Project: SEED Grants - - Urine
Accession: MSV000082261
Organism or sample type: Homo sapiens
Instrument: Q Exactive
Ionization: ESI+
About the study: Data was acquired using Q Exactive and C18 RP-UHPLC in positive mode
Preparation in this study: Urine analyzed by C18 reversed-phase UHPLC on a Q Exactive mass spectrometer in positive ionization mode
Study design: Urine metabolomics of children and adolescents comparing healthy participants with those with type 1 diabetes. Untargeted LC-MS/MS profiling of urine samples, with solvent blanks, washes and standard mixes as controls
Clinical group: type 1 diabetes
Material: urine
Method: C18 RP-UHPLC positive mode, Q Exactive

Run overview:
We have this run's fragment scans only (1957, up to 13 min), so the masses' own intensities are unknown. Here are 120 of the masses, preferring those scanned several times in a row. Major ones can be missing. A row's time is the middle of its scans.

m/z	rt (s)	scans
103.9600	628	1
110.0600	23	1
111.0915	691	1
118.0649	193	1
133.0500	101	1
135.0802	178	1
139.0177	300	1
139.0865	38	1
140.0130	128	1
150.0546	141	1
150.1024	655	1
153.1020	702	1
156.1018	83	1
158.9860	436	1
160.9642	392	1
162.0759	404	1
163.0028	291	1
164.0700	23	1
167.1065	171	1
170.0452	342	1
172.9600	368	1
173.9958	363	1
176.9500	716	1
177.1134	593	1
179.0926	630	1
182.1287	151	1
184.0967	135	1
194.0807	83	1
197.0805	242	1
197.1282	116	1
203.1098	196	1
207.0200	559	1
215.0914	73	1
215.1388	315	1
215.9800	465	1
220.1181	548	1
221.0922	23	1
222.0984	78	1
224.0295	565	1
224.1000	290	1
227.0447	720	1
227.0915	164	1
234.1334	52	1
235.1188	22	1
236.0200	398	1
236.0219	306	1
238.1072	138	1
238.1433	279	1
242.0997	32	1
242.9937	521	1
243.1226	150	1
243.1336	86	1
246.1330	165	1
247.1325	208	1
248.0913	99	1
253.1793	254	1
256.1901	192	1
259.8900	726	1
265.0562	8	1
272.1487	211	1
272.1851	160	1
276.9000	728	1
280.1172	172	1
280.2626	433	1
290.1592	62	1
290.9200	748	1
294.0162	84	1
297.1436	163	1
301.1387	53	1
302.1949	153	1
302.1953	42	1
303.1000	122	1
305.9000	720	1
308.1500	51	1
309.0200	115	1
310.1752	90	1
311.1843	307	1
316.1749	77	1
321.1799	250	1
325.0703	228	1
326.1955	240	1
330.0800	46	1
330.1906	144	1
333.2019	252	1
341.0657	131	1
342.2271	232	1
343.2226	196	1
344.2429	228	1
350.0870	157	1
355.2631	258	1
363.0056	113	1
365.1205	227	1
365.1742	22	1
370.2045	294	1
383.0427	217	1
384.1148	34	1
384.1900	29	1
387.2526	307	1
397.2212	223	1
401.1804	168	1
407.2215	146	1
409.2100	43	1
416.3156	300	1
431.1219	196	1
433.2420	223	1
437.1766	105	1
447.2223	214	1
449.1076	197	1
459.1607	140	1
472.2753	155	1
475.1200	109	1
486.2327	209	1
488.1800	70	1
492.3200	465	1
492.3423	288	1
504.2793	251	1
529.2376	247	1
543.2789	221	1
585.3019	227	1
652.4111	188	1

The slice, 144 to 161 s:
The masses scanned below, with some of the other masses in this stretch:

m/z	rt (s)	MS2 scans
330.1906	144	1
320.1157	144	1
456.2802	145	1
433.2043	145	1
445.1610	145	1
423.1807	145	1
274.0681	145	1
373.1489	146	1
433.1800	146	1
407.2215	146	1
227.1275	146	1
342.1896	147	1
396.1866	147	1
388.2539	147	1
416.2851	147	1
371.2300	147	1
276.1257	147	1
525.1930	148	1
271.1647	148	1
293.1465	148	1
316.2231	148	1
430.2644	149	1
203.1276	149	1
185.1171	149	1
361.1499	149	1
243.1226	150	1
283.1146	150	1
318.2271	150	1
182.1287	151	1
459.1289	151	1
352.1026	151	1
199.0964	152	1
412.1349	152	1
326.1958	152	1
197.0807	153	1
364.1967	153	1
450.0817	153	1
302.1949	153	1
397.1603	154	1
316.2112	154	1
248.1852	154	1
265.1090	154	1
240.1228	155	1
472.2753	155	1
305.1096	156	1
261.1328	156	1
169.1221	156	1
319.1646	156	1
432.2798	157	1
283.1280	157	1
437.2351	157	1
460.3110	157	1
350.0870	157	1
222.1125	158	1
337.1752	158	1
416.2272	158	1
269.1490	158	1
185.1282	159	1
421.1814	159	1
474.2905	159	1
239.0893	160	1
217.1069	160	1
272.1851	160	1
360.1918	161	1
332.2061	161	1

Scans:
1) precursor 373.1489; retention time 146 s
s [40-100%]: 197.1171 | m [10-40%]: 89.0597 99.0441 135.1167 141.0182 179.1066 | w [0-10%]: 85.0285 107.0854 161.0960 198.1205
C17H25O9+; most likely C17H24O9 as [M+H]+. No structure assigned.
Chance of each structure for C17H24O9 [M+H]+:
CC1(C)CC(OC2OC(C(=O)O)C(O)C(O)C2O)CC2(C)OC(=O)C=C12 (in silico) (0.18)
none of these (0.82)
Peak assignments:
85.0285: C4H5O2+
89.0597: C4H9O2+
99.0441: C5H7O2+
107.0854: C8H11+
135.1167: C10H15+
141.0182: C6H5O4+
161.0960: C11H13O+
179.1066: C11H15O2+ (C6H10O7 lost)
197.1171: C11H17O3+ (C6H8O6 lost)

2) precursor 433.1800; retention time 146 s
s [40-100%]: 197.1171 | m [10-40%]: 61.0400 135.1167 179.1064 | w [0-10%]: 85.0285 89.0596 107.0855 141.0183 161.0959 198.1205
By mass alone: 135.1167 C10H15+, 107.0855 C8H11+, 85.0285 C4H5O2+. Ranked ion formulas (unconfirmed): C18H29N2O10+ 0.35. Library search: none.

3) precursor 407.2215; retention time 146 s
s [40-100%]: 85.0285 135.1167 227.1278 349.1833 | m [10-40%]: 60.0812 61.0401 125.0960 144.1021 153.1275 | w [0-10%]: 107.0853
C18H35N2O6S+; most likely C18H34N2O6S as [M+H]+. No structure assigned. This scan alone may not settle the call.
Chance of each structure for C18H34N2O6S [M+H]+:
CCCCCC(CC(=O)OC(CC(=O)[O-])C[N+](C)(C)C)SCC(N)C(=O)O (in silico) (0.15)
none of these (0.85)
Peak assignments:
60.0812: C3H10N+
85.0285: C4H5O2+
107.0853: C8H11+
125.0960: C8H13O+
135.1167: C10H15+
144.1021: C7H14NO2+
153.1275: C10H17O+
227.1278: C12H19O4+ (C6H16N2O2S lost)

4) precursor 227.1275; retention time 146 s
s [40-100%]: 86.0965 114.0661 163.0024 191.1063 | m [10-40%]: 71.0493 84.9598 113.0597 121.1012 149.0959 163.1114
Possibly a dimer of the ion at 114.0661. Mass differences fit 2 H2O to 191.1063, CH2O2 + H2O to 163.1114. By mass alone: 121.1012 C9H13+, 113.0597 C6H9O2+, 86.0965 C5H12N+, 71.0493 C4H7O+. No confident formula. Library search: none.

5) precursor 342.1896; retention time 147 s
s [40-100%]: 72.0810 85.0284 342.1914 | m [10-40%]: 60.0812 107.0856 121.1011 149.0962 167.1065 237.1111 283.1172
CAR 10:3;O2, C17H27NO6, [M+H]+; acylcarnitine by its class-specific fragments.
Peak assignments:
60.0812: C3H10N+
72.0810: C4H10N+
85.0284: C4H5O2+
107.0856: C8H11+
121.1011: C9H13+
149.0962: C10H13O+ (C7H15NO5 lost)
167.1065: C10H15O2+ (C7H13NO4 lost)
237.1111: C13H17O4+ (C4H11NO2 lost)
283.1172: C14H19O6+ (C3H9N lost)
342.1914: C17H28NO6+ precursor

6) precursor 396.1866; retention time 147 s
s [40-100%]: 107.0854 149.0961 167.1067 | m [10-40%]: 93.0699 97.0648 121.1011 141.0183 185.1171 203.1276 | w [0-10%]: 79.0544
C16H30NO10+; most likely C16H26O10 as [M+NH4]+. No structure assigned.
Peak assignments:
79.0544: C6H7+
93.0699: C7H9+
97.0648: C6H9O+
107.0854: C8H11+
121.1011: C9H13+
141.0183: C6H5O4+
149.0961: C10H13O+
167.1067: C10H15O2+
185.1171: C10H17O3+
203.1276: C10H19O4+ (C6H11NO6 lost)

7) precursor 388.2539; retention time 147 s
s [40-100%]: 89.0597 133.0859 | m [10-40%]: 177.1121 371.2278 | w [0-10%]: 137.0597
[M+NH4]+ of C16H34O9, probably Octaethylene glycol, OCCOCCOCCOCCOCCOCCOCCOCCO.
Chance of each structure for C16H34O9 [M+NH4]+:
Octaethylene glycol, OCCOCCOCCOCCOCCOCCOCCOCCO (0.90)
none of these (0.10)
Peak assignments:
89.0597: C4H9O2+ from *CCOCCO
133.0859: C6H13O3+ from *CCOCCOCCO
137.0597: C8H9O2+
177.1121: C8H17O4+ from *CCOCCOCCOCCO
371.2278: C16H35O9+ (NH3 lost)

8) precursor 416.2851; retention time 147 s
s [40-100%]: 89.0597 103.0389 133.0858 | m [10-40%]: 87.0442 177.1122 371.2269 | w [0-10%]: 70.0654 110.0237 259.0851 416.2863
C18H42NO9+; most likely C18H38O9 as [M+NH4]+. No structure assigned.
Chance of each structure for C18H38O9 [M+NH4]+:
3,6,9,12,15,18,21,24-octaoxahexacosan-1-ol, CCOCCOCCOCCOCCOCCOCCOCCOCCO (0.41)
none of these (0.59)
Peak assignments:
87.0442: C4H7O2+
89.0597: C4H9O2+
103.0389: C4H7O3+
133.0858: C6H13O3+
177.1122: C8H17O4+
371.2269: C16H35O9+ (C2H7N lost)
416.2863: C18H42NO9+ precursor

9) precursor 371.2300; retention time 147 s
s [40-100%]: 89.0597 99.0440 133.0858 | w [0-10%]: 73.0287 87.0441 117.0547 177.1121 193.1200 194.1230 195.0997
By mass alone: 133.0858 C6H13O3+, 117.0547 C5H9O3+, 99.0440 C5H7O2+, 89.0597 C4H9O2+, 73.0287 C3H5O2+. No confident formula. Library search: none.

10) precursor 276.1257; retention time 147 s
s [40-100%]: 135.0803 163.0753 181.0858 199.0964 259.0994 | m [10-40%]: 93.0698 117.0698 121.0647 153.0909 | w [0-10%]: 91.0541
Composition C12H22NO4S+; not identified further.
Peak assignments:
91.0541: C7H7+
93.0698: C7H9+ (C5H13NO4S lost)
117.0698: C9H9+
121.0647: C8H9O+
135.0803: C9H11O+
153.0909: C9H13O2+ (C3H9NO2S lost)
163.0753: C10H11O2+
181.0858: C10H13O3+
199.0964: C10H15O4+ (C2H7NS lost)
259.0994: C12H19O4S+ (NH3 lost)

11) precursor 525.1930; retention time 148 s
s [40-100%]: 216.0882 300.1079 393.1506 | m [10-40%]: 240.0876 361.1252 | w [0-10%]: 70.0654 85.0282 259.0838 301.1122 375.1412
[M+H]+ of C21H28N6O10; best candidate, uncertain: COC(=O)NC(C(=O)OC)C(O)Cc1c(C)nc2n(C)c3c(ncn3C3OC(CO)C(O)C3O)c(=O)n12.
Chance of each structure for C21H28N6O10 [M+H]+:
COC(=O)NC(C(=O)OC)C(O)Cc1c(C)nc2n(C)c3c(ncn3C3OC(CO)C(O)C3O)c(=O)n12 (0.57)
none of these (0.43)
Peak assignments:
70.0654: C4H8N+
85.0282: C4H5O2+
216.0882: C10H10N5O+

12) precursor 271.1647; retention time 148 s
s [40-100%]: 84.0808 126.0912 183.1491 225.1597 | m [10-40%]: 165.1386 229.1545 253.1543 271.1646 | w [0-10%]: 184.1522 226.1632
Composition C13H23N2O4+; not identified further. Likely class: Carboxylic acids and derivatives.
Peak assignments:
84.0808: C5H10N+ (C8H13NO4 lost)
126.0912: C7H12NO+ (C6H11NO3 lost)
165.1386: C10H17N2+ (C3H6O4 lost)
183.1491: C10H19N2O+ (C3H4O3 lost)
225.1597: C12H21N2O2+ (CH2O2 lost)
229.1545: C11H21N2O3+ (C2H2O lost)
253.1543: C13H21N2O3+ (H2O lost)
271.1646: C13H23N2O4+ precursor

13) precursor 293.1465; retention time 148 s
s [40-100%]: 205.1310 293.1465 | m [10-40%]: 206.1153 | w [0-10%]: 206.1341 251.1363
C13H22N2NaO4+; most likely C13H22N2O4 as [M+Na]+. No structure assigned.
Peak assignments:
205.1310: C10H18N2NaO+ (C3H4O3 lost)
206.1153: C10H17NNaO2+ (C3H5NO2 lost)
251.1363: C11H20N2NaO3+ (C2H2O lost)
293.1465: C13H22N2NaO4+ precursor

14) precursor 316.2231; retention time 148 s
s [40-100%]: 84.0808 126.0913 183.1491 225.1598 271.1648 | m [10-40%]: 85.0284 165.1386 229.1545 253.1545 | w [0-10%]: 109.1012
Mass differences fit C2H7N to 271.1648, C3H9NO2 to 225.1598. By mass alone: 165.1386 C10H17N2+, 126.0913 C7H12NO+, 109.1012 C8H13+, 85.0284 C4H5O2+, 84.0808 C5H10N+. Ranked ion formulas (unconfirmed): C15H30N3O4+ 0.37. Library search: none.

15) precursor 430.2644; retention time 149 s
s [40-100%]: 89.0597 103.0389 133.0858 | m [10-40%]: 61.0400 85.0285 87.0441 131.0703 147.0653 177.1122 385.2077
C18H40NO10+; most likely C18H36O10 as [M+NH4]+. No structure assigned.
Chance of each structure for C18H36O10 [M+NH4]+:
CCOC(=O)COCCOCCOCCOCCOCCOCCOCCO (0.35)
COC(=O)CCOCCOCCOCCOCCOCCOCCOCCO (0.13)
none of these (0.52)
Peak assignments:
85.0285: C4H5O2+
87.0441: C4H7O2+
89.0597: C4H9O2+
103.0389: C4H7O3+
131.0703: C6H11O3+
133.0858: C6H13O3+
147.0653: C6H11O4+
177.1122: C8H17O4+
385.2077: C16H33O10+ (C2H7N lost)

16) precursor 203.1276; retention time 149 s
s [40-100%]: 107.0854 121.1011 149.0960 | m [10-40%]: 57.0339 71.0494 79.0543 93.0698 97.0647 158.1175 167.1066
Mass differences fit 2 H2O to 167.1066, 3 H2O to 149.0960. By mass alone: 158.1175 C8H16NO2+, 97.0647 C6H9O+, 71.0494 C4H7O+, 57.0339 C3H5O+. No confident formula. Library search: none.

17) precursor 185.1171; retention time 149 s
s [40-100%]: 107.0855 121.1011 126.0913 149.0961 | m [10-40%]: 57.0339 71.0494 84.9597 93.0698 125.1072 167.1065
C10H17O3+; most likely C10H16O3 as [M+H]+. No structure assigned.
Peak assignments:
57.0339: C3H5O+ (C7H12O2 lost)
71.0494: C4H7O+ (C6H10O2 lost)
93.0698: C7H9+ (C3H8O3 lost)
107.0855: C8H11+ (C2H6O3 lost)
121.1011: C9H13+ (CH2O2 + H2O lost)
149.0961: C10H13O+ (2 H2O lost)
167.1065: C10H15O2+ (H2O lost)

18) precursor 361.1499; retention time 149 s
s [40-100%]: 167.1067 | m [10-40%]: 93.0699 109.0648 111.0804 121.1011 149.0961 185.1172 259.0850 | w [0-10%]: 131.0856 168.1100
Composition C16H25O9+; not identified further.
Peak assignments:
93.0699: C7H9+
109.0648: C7H9O+
111.0804: C7H11O+
121.1011: C9H13+
131.0856: C10H11+
149.0961: C10H13O+
167.1067: C10H15O2+ (C6H10O7 lost)
185.1172: C10H17O3+ (C6H8O6 lost)

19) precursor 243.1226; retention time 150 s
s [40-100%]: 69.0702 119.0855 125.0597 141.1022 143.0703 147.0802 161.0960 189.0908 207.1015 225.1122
Level 4: C12H18O5 | [M+H]+.
Peak assignments:
69.0702: C5H9+ (C7H10O5 lost)
119.0855: C9H11+ (C3H8O5 lost)
125.0597: C7H9O2+ (C5H10O3 lost)
143.0703: C7H11O3+ (C5H8O2 lost)
147.0802: C10H11O+
161.0960: C11H13O+
189.0908: C12H13O2+ (3 H2O lost)
207.1015: C12H15O3+ (2 H2O lost)
225.1122: C12H17O4+ (H2O lost)

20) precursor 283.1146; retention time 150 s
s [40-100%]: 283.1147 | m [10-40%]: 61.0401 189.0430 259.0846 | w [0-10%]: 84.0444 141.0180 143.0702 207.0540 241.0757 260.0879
By mass alone: 143.0702 C7H11O3+, 84.0444 C4H6NO+. No confident formula. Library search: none.

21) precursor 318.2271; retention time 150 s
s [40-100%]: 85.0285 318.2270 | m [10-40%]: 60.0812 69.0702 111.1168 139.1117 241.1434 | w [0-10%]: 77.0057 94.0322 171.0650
Fragments are those of a acylcarnitine. Mass fits CAR 9:0;O, C16H31NO5, as [M+H]+.
Peak assignments:
60.0812: C3H10N+
69.0702: C5H9+
85.0285: C4H5O2+
111.1168: C8H15+
139.1117: C9H15O+ (C7H17NO4 lost)
171.0650: C8H11O4+
241.1434: C13H21O4+
318.2270: C16H32NO5+ precursor

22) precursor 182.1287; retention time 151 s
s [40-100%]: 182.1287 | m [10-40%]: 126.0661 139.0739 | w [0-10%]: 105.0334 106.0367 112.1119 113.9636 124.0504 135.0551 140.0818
C9H16N3O+; most likely C9H15N3O as [M+H]+. No structure assigned.
Peak assignments:
112.1119: C7H14N+ (C2H2N2O lost)
124.0504: C5H6N3O+ (C4H10 lost)
126.0661: C5H8N3O+ (C4H8 lost)
139.0739: C6H9N3O+•
140.0818: C6H10N3O+ (C3H6 lost)
182.1287: C9H16N3O+ precursor

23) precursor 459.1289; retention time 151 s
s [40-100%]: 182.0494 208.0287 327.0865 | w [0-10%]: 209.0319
[M+H]+ of C16H22N6O8S, probably CSc1nc(NC(=O)NC(C(=O)O)C(C)O)c2ncn(C3OC(CO)C(O)C3O)c2n1. Likely class: Purine nucleosides.
Chance of each structure for C16H22N6O8S [M+H]+:
CSc1nc(NC(=O)NC(C(=O)O)C(C)O)c2ncn(C3OC(CO)C(O)C3O)c2n1 (0.74)
none of these (0.26)
Peak assignments:
182.0494: C6H8N5S+
208.0287: C7H6N5OS+
327.0865: C11H15N6O4S+ from *n1cnc2c(NC(=O)NC(C(=O)O)C(C)O)nc(SC)nc21

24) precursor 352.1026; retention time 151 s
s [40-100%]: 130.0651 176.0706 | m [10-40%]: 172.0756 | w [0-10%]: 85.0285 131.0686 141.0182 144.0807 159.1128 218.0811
C16H18NO8+; most likely C16H17NO8 as [M+H]+. No structure assigned.
Chance of each structure for C16H17NO8 [M+H]+:
O=C(O)Cc1cn(C2OC(C(=O)O)C(O)C(O)C2O)c2ccccc12 (in silico) (0.19)
Indolylacetylglucuronide, O=C(Cc1c[nH]c2ccccc12)OC1OC(C(=O)O)C(O)C(O)C1O (0.04)
none of these (0.77)
Peak assignments:
85.0285: C4H5O2+
130.0651: C9H8N+
141.0182: C6H5O4+
144.0807: C10H10N+
172.0756: C11H10NO+ (C5H8O7 lost)
176.0706: C10H10NO2+ (C6H8O6 lost)
218.0811: C12H12NO3+ (C4H6O5 lost)

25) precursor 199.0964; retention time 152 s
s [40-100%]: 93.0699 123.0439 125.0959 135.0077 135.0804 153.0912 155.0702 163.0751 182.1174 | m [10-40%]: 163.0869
Mass differences fit 2 H2O to 163.0751, CH2O2 to 153.0912, CH2O2 + H2O to 135.0804, C2H2O3 to 125.0959. By mass alone: 155.0702 C8H11O3+, 135.0804 C9H11O+, 125.0959 C8H13O+, 123.0439 C7H7O2+, 93.0699 C7H9+. No confident formula. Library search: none.

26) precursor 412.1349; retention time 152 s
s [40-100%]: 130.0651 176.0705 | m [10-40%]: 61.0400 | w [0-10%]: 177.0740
Ranked ion formulas (unconfirmed): C17H22N3O9+ 0.90. If right, neutral C17H21N3O9, [M+H]+. If C17H22N3O9+: assigned ions: 176.0705 C10H10NO2+, 130.0651 C9H8N+. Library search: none.

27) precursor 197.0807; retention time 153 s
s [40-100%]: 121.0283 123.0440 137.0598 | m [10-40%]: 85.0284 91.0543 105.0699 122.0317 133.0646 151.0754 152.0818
Composition C10H13O4+; not identified further.
Peak assignments:
85.0284: C4H5O2+ (C6H8O2 lost)
91.0543: C7H7+ (C3H6O4 lost)
105.0699: C8H9+ (C2H4O4 lost)
121.0283: C7H5O2+ (C3H8O2 lost)
123.0440: C7H7O2+ (C3H6O2 lost)
133.0646: C9H9O+ (CH2O2 + H2O lost)
137.0598: C8H9O2+ (C2H4O2 lost)
151.0754: C9H11O2+ (CH2O2 lost)

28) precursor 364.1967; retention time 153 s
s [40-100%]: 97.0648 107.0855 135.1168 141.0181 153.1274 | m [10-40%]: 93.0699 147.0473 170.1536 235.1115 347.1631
Composition C16H30NO8+; not identified further.
Peak assignments:
93.0699: C7H9+
97.0648: C6H9O+
107.0855: C8H11+
135.1168: C10H15+
141.0181: C6H5O4+
153.1274: C10H17O+
170.1536: C10H20NO+ (C6H10O7 lost)

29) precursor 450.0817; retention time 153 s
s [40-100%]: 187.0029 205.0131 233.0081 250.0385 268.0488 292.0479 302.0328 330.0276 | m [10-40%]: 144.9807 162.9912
Ranked ion formulas (unconfirmed): C15H22N3O9P2+ 0.13. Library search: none.

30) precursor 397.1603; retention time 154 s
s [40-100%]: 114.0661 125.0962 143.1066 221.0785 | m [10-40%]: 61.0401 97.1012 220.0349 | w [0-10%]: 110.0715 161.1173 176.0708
By mass alone: 161.1173 C8H17O3+, 143.1066 C8H15O2+, 125.0962 C8H13O+, 114.0661 C4H8N3O+, 97.1012 C7H13+. No confident formula. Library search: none.

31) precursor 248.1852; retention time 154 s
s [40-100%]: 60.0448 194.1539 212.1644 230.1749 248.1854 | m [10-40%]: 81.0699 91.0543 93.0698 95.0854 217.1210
A weak lead: SPB 12:1;O4, C12H25NO4, [M+H]+.
Peak assignments:
60.0448: C2H6NO+ (C10H20O3 lost)
81.0699: C6H9+
91.0543: C7H7+
93.0698: C7H9+
95.0854: C7H11+
194.1539: C12H20NO+ (3 H2O lost)
212.1644: C12H22NO2+ (2 H2O lost)
230.1749: C12H24NO3+ (H2O lost)
248.1854: C12H26NO4+ precursor

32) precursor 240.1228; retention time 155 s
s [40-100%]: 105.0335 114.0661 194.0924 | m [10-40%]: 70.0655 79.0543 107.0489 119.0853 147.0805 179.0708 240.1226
Tentative composition C12H18NO4+.
Peak assignments:
70.0655: C4H8N+ (C8H10O4 lost)
79.0543: C6H7+ (C6H11NO4 lost)
105.0335: C7H5O+ (C5H13NO3 lost)
107.0489: C7H7O+ (C5H11NO3 lost)
119.0853: C9H11+ (C3H7NO4 lost)
147.0805: C10H11O+ (C2H7NO3 lost)
179.0708: C10H11O3+ (C2H7NO lost)
240.1226: C12H18NO4+ precursor

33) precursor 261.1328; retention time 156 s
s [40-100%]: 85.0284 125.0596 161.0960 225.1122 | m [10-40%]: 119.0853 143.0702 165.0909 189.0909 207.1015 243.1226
C12H21O6+; most likely C12H20O6 as [M+H]+. No structure assigned.
Peak assignments:
85.0284: C4H5O2+ (C8H16O4 lost)
119.0853: C9H11+
125.0596: C7H9O2+ (C5H12O4 lost)
143.0702: C7H11O3+ (C5H10O3 lost)
161.0960: C11H13O+
165.0909: C10H13O2+
189.0909: C12H13O2+
207.1015: C12H15O3+ (3 H2O lost)
225.1122: C12H17O4+ (2 H2O lost)
243.1226: C12H19O5+ (H2O lost)

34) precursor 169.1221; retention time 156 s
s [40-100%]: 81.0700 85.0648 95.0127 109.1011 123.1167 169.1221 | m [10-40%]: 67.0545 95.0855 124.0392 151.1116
Possibly a dimer of the ion at 85.0648. Mass differences fit H2O to 151.1116, CH2O2 to 123.1167, C2H4O2 to 109.1011. By mass alone: 151.1116 C10H15O+, 123.1167 C9H15+, 109.1011 C8H13+, 95.0855 C7H11+, 85.0648 C5H9O+, 81.0700 C6H9+, 67.0545 C5H7+. No confident formula. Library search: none.

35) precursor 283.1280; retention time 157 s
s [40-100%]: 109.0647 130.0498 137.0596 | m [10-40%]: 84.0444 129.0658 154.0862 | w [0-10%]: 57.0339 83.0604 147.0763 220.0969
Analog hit: a known compound | CC=CC=CC(=O)NC(CCC(N)=O)C(=O)O | [M+H]+ | delta +42.0106 | +C2H2O. That gives C13H18N2O5 ([M+H]+). The scaffold is a hypothesis.
Peak assignments:
57.0339: C3H5O+
83.0604: C4H7N2+
84.0444: C4H6NO+ (C9H13NO4 lost)
109.0647: C7H9O+ (C6H10N2O4 lost)
129.0658: C5H9N2O2+ (C8H10O3 lost)
130.0498: C5H8NO3+ (C8H11NO2 lost)
137.0596: C8H9O2+ (C5H10N2O3 lost)
147.0763: C5H11N2O3+ (C8H8O2 lost)
154.0862: C8H12NO2+ (C5H7NO3 lost)

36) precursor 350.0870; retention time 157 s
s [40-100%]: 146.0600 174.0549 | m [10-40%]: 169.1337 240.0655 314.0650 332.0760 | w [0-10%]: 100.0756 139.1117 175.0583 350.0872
C16H16NO8+; most likely C16H15NO8 as [M+H]+. No structure assigned.
Peak assignments:
100.0756: C5H10NO+
146.0600: C9H8NO+
174.0549: C10H8NO2+ (C6H8O6 lost)
240.0655: C14H10NO3+ (C2H6O5 lost)
314.0650: C16H12NO6+ (2 H2O lost)
332.0760: C16H14NO7+ (H2O lost)
350.0872: C16H16NO8+ precursor

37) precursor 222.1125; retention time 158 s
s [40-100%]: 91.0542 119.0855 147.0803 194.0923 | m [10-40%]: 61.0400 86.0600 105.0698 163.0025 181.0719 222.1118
Composition C12H16NO3+; not identified further.
Peak assignments:
86.0600: C4H8NO+ (C8H8O2 lost)
91.0542: C7H7+ (C5H9NO3 lost)
105.0698: C8H9+ (C4H7NO3 lost)
119.0855: C9H11+ (C3H5NO3 lost)
147.0803: C10H11O+ (C2H5NO2 lost)
222.1118: C12H16NO3+ precursor

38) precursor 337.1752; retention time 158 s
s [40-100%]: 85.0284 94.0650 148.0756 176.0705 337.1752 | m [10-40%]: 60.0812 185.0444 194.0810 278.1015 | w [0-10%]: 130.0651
C17H25N2O5+; most likely C17H24N2O5 as [M+H]+. No structure assigned.
Chance of each structure for C17H24N2O5 [M+H]+:
C[N+](C)(C)CC(CC(=O)[O-])OC(=O)CCC(=O)Nc1ccccc1 (in silico) (0.22)
none of these (0.78)
Peak assignments:
60.0812: C3H10N+
85.0284: C4H5O2+
94.0650: C6H8N+
130.0651: C9H8N+
148.0756: C9H10NO+ (C8H15NO4 lost)
176.0705: C10H10NO2+ (C7H15NO3 lost)
185.0444: C8H9O5+ (C9H16N2 lost)
194.0810: C10H12NO3+ (C7H13NO2 lost)
278.1015: C14H16NO5+ (C3H9N lost)
337.1752: C17H25N2O5+ precursor

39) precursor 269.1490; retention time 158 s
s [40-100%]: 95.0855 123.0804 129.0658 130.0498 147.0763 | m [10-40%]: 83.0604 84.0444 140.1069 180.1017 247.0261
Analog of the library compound (CCCCC=CC(=O)NC(CCC(N)=O)C(=O)O); mass difference +12.0000, +C. Likely C13H20N2O4, observed as [M+H]+. The link is tentative.
Peak assignments:
83.0604: C4H7N2+ (C9H14O4 lost)
84.0444: C4H6NO+ (C9H15NO3 lost)
95.0855: C7H11+ (C6H10N2O4 lost)
123.0804: C8H11O+ (C5H10N2O3 lost)
129.0658: C5H9N2O2+ (C8H12O2 lost)
130.0498: C5H8NO3+ (C8H13NO lost)
140.1069: C8H14NO+ (C5H7NO3 lost)
147.0763: C5H11N2O3+ (C8H10O lost)

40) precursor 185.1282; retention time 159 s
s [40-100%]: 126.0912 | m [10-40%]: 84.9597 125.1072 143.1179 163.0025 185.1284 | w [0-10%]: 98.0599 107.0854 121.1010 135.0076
C9H17N2O2+; most likely C9H16N2O2 as [M+H]+. No structure assigned.
Chance of each structure for C9H16N2O2 [M+H]+:
N-[3-(2-oxopyrrolidin-1-yl)propyl]acetamide, CC(=O)NCCCN1CCCC1=O (0.46)
none of these (0.54)
Peak assignments:
98.0599: C5H8NO+ (C4H9NO lost)
107.0854: C8H11+ (CH6N2O2 lost)
125.1072: C7H13N2+ (C2H4O2 lost)
126.0912: C7H12NO+ (C2H5NO lost)
143.1179: C7H15N2O+ (C2H2O lost)
185.1284: C9H17N2O2+ precursor

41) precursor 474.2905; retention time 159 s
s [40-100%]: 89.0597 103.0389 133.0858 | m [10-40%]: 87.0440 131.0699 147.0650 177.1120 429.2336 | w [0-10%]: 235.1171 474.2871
C20H44NO11+; most likely C20H40O11 as [M+NH4]+. No structure assigned.
Chance of each structure for C20H40O11 [M+NH4]+:
CCOC(=O)COCCOCCOCCOCCOCCOCCOCCOCCO (in silico) (0.19)
none of these (0.81)
Peak assignments:
87.0440: C4H7O2+
89.0597: C4H9O2+
103.0389: C4H7O3+
131.0699: C6H11O3+
133.0858: C6H13O3+
147.0650: C6H11O4+
177.1120: C8H17O4+
235.1171: C10H19O6+
429.2336: C18H37O11+ (C2H7N lost)
474.2871: C20H44NO11+ precursor

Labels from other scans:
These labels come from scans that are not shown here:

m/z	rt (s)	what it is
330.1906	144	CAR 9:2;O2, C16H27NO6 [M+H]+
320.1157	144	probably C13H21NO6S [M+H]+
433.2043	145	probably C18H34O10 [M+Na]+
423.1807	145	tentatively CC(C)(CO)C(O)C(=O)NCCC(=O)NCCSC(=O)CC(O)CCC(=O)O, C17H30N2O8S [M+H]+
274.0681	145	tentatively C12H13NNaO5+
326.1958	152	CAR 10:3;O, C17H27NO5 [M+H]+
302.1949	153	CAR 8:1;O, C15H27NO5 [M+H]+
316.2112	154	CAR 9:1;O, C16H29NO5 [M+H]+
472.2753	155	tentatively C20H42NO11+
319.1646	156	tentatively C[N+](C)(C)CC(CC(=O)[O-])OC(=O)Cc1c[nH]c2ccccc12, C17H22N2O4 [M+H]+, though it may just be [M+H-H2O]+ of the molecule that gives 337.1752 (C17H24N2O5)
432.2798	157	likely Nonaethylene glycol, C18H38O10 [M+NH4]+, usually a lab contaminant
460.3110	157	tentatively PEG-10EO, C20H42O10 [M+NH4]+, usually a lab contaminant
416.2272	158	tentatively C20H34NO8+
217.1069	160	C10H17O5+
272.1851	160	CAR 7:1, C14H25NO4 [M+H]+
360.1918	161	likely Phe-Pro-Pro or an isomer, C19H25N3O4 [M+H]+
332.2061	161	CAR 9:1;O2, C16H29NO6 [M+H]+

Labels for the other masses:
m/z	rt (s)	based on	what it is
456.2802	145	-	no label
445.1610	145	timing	probably [M+Na]+ of the molecule that gives 423.1807 (C17H30N2O8S)
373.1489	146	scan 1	probably C17H24O9 [M+H]+
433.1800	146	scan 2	no label
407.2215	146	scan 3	probably C18H34N2O6S [M+H]+
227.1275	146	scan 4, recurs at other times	no label (perhaps background, or a peak's tail)
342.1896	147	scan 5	CAR 10:3;O2, C17H27NO6 [M+H]+
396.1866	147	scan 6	probably C16H26O10 [M+NH4]+
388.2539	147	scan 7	likely Octaethylene glycol, C16H34O9 [M+NH4]+, usually a lab contaminant
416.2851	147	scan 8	probably C18H38O9 [M+NH4]+, in a PEG-type series, so probably a contaminant
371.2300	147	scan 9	no label
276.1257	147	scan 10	C12H22NO4S+
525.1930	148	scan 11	tentatively COC(=O)NC(C(=O)OC)C(O)Cc1c(C)nc2n(C)c3c(ncn3C3OC(CO)C(O)C3O)c(=O)n12, C21H28N6O10 [M+H]+
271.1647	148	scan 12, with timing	probably [M+H]+ of the molecule that gives 293.1465 (C13H22N2O4)
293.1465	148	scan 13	probably C13H22N2O4 [M+Na]+
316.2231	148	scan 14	no label
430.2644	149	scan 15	probably C18H36O10 [M+NH4]+, in a PEG-type series, so probably a contaminant
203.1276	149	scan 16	no label
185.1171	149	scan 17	probably C10H16O3 [M+H]+
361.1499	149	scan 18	C16H25O9+
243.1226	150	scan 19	probably C12H18O5 [M+H]+
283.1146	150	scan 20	no label
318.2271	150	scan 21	CAR 9:0;O, C16H31NO5 [M+H]+
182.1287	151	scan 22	probably C9H15N3O [M+H]+
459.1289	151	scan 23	likely CSc1nc(NC(=O)NC(C(=O)O)C(C)O)c2ncn(C3OC(CO)C(O)C3O)c2n1, C16H22N6O8S [M+H]+
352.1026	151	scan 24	probably C16H17NO8 [M+H]+
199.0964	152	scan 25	no label
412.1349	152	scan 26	no label
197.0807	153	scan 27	C10H13O4+
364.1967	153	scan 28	C16H30NO8+
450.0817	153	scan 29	no label
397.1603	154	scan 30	no label
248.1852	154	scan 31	tentatively SPB 12:1;O4, C12H25NO4 [M+H]+
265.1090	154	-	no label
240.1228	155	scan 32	tentatively C12H18NO4+
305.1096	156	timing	probably [M+Na]+ of the molecule that gives 283.1280 (C13H18N2O5)
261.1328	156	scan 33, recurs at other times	probably C12H20O6 [M+H]+ (perhaps background, or a peak's tail)
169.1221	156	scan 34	no label
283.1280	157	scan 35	probably C13H18N2O5 [M+H]+
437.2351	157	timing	probably [M+Na]+ of the molecule that gives 432.2798 (likely Nonaethylene glycol), usually a lab contaminant
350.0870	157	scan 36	probably C16H15NO8 [M+H]+
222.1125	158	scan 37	C12H16NO3+
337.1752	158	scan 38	probably C17H24N2O5 [M+H]+
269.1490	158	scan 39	probably C13H20N2O4 [M+H]+
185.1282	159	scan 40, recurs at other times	probably C9H16N2O2 [M+H]+ (perhaps background, or a peak's tail)
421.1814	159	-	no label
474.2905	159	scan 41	probably C20H40O11 [M+NH4]+, in a PEG-type series, so probably a contaminant
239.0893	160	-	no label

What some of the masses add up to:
- At 145 s, 2 masses probably come from one molecule, tentatively CC(C)(CO)C(O)C(=O)NCCC(=O)NCCSC(=O)CC(O)CCC(=O)O (C17H30N2O8S): 423.1807 [M+H]+ and 445.1610 [M+Na]+.
- At 148 s, 2 masses probably come from one molecule, C13H22N2O4: 293.1465 [M+Na]+ and 271.1647 [M+H]+.
- At 157 s, 2 masses probably come from one molecule, likely Nonaethylene glycol (C18H38O10), usually a lab contaminant: 432.2798 [M+NH4]+ and 437.2351 [M+Na]+.
- At 157 s, 2 masses probably come from one molecule, C13H18N2O5: 283.1280 [M+H]+ and 305.1096 [M+Na]+.